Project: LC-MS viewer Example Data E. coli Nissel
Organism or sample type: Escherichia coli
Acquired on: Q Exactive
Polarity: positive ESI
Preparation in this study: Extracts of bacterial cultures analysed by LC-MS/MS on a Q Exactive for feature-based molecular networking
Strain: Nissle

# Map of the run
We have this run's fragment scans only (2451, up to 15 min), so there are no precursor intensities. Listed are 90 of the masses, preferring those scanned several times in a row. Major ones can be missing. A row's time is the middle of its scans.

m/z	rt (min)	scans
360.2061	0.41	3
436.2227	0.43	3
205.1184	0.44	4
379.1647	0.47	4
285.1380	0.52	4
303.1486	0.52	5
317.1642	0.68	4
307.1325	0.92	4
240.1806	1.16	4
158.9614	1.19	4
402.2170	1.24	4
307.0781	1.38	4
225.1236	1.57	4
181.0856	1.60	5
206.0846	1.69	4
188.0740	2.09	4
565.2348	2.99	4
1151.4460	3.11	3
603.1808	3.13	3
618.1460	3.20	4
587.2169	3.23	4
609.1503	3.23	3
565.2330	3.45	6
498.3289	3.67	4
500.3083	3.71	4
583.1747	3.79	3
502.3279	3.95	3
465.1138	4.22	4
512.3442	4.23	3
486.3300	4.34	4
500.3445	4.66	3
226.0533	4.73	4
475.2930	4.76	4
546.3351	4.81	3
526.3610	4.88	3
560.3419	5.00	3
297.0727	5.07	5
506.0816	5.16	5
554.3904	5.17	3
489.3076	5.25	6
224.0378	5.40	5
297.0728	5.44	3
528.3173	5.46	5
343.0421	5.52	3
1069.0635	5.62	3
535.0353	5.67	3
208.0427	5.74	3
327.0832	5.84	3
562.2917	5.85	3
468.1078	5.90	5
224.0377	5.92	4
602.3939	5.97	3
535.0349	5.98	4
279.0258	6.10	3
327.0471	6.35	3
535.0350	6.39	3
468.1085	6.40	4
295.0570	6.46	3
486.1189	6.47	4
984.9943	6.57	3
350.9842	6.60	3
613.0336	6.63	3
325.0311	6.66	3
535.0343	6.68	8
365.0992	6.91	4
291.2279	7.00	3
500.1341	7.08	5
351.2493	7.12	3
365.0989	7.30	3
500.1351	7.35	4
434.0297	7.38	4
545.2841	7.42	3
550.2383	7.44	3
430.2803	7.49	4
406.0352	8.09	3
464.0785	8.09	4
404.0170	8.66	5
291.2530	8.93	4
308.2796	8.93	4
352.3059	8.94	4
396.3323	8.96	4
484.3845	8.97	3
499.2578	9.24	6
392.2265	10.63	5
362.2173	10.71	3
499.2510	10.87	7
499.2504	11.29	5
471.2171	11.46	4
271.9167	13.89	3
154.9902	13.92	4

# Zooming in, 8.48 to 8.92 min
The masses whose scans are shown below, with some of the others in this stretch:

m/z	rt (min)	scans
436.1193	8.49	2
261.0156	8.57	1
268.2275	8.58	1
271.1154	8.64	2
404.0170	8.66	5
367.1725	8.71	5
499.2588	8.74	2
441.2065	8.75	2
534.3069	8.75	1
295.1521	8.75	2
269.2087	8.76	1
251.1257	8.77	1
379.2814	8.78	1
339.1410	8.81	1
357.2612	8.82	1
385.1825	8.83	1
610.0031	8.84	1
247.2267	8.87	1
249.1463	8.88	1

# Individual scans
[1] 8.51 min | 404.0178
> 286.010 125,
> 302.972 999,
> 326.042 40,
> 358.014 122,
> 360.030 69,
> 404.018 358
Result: Fragment formulas: 302.972 C13H7N2OS3+, 286.010 C13H8N3OS2+. C17H14N3O3S3+; most likely C17H13N3O3S3 as [M+H]+. No structure assigned. Estimated probability 0.76.
Structure candidates for C17H13N3O3S3 [M+H]+, most likely first:
- CC1(C(=O)O)CSC(c2csc(-c3csc(-c4ccccc4O)n3)n2)=N1 (in silico) (15%)
- none of these (85%)

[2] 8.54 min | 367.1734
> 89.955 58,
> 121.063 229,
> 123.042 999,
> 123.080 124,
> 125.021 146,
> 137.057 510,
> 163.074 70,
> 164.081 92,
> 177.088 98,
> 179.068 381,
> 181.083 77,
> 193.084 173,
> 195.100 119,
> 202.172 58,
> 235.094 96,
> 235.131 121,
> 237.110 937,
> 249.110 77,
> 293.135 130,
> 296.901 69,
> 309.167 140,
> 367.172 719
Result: Peaks explained: 237.110 C11H18NaO4+, 123.042 C5H8NaO2+. C17H28NaO7+; most likely C17H28O7 as [M+Na]+. No structure assigned. Estimated probability 0.83.

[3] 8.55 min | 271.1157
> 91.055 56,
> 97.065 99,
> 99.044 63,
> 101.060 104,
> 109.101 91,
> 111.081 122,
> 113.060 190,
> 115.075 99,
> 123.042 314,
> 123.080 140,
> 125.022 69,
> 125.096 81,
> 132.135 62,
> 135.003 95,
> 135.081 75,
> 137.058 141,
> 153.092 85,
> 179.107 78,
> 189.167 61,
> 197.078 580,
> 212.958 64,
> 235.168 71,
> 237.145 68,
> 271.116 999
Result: Fragment formulas: 197.078 C8H14NaO4+, 137.058 C6H10NaO2+, 123.080 C8H11O+, 123.042 C5H8NaO2+, 113.060 C6H9O2+, 111.081 C7H11O+. C11H20NaO6+; most likely C11H20O6 as [M+Na]+. No structure assigned. Estimated probability 0.83.

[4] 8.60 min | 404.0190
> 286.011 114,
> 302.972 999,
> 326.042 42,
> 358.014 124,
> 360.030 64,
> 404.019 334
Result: Assigned product ions: 358.014 C16H12N3OS3+, 302.972 C13H7N2OS3+. C17H14N3O3S3+; most likely C17H13N3O3S3 as [M+H]+. No structure assigned. Estimated probability 0.76.
Structure candidates for C17H13N3O3S3 [M+H]+, most likely first:
- CC1(C(=O)O)CSC(c2csc(-c3csc(-c4ccccc4O)n3)n2)=N1 (in silico) (15%)
- none of these (85%)

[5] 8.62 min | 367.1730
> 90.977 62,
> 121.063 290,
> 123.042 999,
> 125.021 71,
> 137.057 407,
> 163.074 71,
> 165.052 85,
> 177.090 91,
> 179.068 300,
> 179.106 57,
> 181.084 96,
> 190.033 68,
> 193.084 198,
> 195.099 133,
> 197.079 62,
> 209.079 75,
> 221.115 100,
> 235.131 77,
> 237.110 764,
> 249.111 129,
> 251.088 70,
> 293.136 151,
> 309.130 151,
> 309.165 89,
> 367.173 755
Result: Fragments: 237.110 C11H18NaO4+, 193.084 C9H14NaO3+, 179.068 C8H12NaO3+, 137.057 C6H10NaO2+, 123.042 C5H8NaO2+, 121.063 C6H10NaO+. C17H28NaO7+; most likely C17H28O7 as [M+Na]+. No structure assigned. Estimated probability 0.83.

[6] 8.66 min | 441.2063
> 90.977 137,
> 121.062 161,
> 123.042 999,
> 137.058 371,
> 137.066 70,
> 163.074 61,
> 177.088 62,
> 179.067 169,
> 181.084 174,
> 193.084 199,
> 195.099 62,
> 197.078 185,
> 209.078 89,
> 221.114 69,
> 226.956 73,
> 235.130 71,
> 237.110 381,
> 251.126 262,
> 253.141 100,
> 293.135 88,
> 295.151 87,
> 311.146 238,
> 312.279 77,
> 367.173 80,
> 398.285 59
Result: Reads as magnesium adduct ion (MgC17H34N2O8Na+). Estimated probability 0.56.

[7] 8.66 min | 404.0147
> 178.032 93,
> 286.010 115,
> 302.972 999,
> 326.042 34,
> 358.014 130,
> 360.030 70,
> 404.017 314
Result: No annotation.

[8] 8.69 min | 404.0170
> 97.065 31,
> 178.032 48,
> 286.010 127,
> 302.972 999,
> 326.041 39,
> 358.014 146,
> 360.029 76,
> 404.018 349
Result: Assigned ions: 358.014 C16H12N3OS3+, 302.972 C13H7N2OS3+. C17H14N3O3S3+; most likely C17H13N3O3S3 as [M+H]+. No structure assigned. Estimated probability 0.75.
Structure candidates for C17H13N3O3S3 [M+H]+, most likely first:
- CC1(C(=O)O)CSC(c2csc(-c3csc(-c4ccccc4O)n3)n2)=N1 (in silico) (15%)
- none of these (85%)

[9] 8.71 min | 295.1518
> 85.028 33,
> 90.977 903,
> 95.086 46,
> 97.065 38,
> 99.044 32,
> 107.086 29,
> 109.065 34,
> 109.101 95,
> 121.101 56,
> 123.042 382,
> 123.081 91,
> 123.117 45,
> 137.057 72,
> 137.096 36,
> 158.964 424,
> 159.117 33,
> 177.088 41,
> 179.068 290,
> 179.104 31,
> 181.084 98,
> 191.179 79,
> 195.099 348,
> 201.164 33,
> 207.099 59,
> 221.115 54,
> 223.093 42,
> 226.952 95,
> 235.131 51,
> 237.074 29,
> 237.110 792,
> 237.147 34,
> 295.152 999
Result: Peaks explained: 237.110 C11H18NaO4+, 195.099 C9H16NaO3+, 181.084 C8H14NaO3+, 179.068 C8H12NaO3+, 123.042 C5H8NaO2+, 109.101 C8H13+. Ion formula probably C14H24NaO5+. Estimated probability 0.58.

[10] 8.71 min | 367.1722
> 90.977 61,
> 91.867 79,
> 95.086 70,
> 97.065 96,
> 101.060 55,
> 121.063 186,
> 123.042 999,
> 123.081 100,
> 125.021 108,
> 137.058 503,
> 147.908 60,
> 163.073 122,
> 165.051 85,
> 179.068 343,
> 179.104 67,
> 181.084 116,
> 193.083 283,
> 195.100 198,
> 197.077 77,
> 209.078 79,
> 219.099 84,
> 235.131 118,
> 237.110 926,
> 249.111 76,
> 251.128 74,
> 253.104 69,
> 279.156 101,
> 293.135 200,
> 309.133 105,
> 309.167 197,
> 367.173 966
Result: Fragments: 237.110 C11H18NaO4+, 137.058 C6H10NaO2+, 123.042 C5H8NaO2+. C17H28NaO7+; most likely C17H28O7 as [M+Na]+. No structure assigned. Estimated probability 0.83.

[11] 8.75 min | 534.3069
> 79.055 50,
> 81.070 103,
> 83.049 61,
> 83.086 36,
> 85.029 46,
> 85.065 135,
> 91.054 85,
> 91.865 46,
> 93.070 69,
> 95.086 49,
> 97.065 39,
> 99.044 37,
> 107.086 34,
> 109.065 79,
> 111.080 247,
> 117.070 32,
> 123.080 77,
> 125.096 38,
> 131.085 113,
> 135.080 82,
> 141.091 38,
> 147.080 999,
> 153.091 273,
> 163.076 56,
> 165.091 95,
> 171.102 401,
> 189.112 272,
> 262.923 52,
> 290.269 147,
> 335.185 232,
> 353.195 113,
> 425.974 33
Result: Fragments: 335.185 C19H27O5+, 189.112 C9H17O4+, 171.102 C9H15O3+, 153.091 C9H13O2+, 147.080 C10H11O+, 111.080 C7H11O+. C29H44NO8+; most likely C29H40O8 as [M+NH4]+. No structure assigned. Estimated probability 0.99.

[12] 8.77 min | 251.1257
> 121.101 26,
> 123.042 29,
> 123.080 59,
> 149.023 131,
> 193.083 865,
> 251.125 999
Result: Peaks explained: 193.083 C9H14NaO3+, 123.080 C8H11O+. C12H20NaO4+; most likely C12H20O4 as [M+Na]+. No structure assigned. Estimated probability 0.72.

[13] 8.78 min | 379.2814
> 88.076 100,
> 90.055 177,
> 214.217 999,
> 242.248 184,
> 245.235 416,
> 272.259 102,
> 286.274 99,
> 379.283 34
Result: Ranked ion formulas (unconfirmed): C18H39N2O6+ 0.10. By mass alone: 90.055 C3H8NO2+, 88.076 C4H10NO+.

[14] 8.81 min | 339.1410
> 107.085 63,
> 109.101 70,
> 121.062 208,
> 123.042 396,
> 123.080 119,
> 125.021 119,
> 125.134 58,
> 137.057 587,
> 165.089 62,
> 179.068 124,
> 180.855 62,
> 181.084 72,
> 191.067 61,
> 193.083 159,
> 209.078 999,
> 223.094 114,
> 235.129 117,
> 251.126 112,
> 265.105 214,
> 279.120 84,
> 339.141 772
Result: Fragments: 265.105 C12H18NaO5+, 209.078 C9H14NaO4+, 137.057 C6H10NaO2+, 123.042 C5H8NaO2+. C15H24NaO7+; most likely C15H24O7 as [M+Na]+. No structure assigned. Estimated probability 0.88.

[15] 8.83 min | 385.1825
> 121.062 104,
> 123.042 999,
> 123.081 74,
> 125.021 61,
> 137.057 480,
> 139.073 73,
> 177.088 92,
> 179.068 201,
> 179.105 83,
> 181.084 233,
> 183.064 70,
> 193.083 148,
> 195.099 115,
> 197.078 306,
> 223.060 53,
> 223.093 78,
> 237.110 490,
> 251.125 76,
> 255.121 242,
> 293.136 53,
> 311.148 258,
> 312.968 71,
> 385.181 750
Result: Assigned product ions: 255.121 C11H20NaO5+, 237.110 C11H18NaO4+, 197.078 C8H14NaO4+, 181.084 C8H14NaO3+, 137.057 C6H10NaO2+, 123.042 C5H8NaO2+. Ion formula probably C17H30NaO8+. Estimated probability 0.62.

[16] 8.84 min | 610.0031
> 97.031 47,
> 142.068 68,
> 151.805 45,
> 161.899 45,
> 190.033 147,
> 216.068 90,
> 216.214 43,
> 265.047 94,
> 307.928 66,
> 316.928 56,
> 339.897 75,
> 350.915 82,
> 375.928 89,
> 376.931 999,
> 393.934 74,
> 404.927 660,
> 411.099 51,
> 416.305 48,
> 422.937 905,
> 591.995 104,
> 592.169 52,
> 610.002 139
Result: Reads as inorganic or metal-containing ion. Estimated probability 0.80.

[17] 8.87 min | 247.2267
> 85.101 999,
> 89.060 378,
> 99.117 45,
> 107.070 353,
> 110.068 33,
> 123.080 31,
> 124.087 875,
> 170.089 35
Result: Assigned ions: 107.070 C4H11O3+, 99.117 C7H15+, 85.101 C6H13+. Tentatively 2-(2-decoxyethoxy)ethanol, CCCCCCCCCCOCCOCCO or a related isomer (C14H30O3, [M+H]+). Estimated probability 0.59.

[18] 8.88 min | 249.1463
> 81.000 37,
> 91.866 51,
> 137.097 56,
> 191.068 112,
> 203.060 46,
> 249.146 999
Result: Fragment formulas: 191.068 C9H12NaO3+, 137.097 C9H13O+. Ion formula probably C13H22NaO3+. Estimated probability 0.64.
Structure candidates for C13H22O3 [M+Na]+, most likely first:
- Methyl dihydrojasmonate, CCCCCC1C(=O)CCC1CC(=O)OC (34%)
- none of these (66%)

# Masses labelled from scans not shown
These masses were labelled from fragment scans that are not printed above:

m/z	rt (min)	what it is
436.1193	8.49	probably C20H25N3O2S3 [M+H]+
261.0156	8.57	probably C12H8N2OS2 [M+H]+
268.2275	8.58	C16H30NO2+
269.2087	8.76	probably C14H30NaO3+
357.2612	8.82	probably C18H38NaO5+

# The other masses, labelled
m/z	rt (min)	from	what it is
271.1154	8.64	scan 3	probably C11H20O6 [M+Na]+
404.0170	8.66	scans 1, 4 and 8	probably C17H13N3O3S3 [M+H]+
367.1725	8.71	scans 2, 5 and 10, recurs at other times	probably C17H28O7 [M+Na]+ (perhaps background, or a peak's tail)
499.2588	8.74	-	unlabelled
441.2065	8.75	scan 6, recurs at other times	probably a magnesium adduct ion (perhaps background, or a peak's tail)
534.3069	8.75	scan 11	probably C29H40O8 [M+NH4]+
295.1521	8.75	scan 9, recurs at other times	tentatively C14H24NaO5+ (perhaps background, or a peak's tail)
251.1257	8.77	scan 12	probably C12H20O4 [M+Na]+
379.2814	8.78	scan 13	unlabelled
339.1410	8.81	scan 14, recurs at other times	probably C15H24O7 [M+Na]+ (perhaps background, or a peak's tail)
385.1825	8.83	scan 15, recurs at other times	tentatively C17H30NaO8+ (perhaps background, or a peak's tail)
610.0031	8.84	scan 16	probably an inorganic or metal-containing ion
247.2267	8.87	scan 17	tentatively 2-(2-decoxyethoxy)ethanol or an isomer, C14H30O3 [M+H]+, usually a lab contaminant
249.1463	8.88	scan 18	tentatively C13H22NaO3+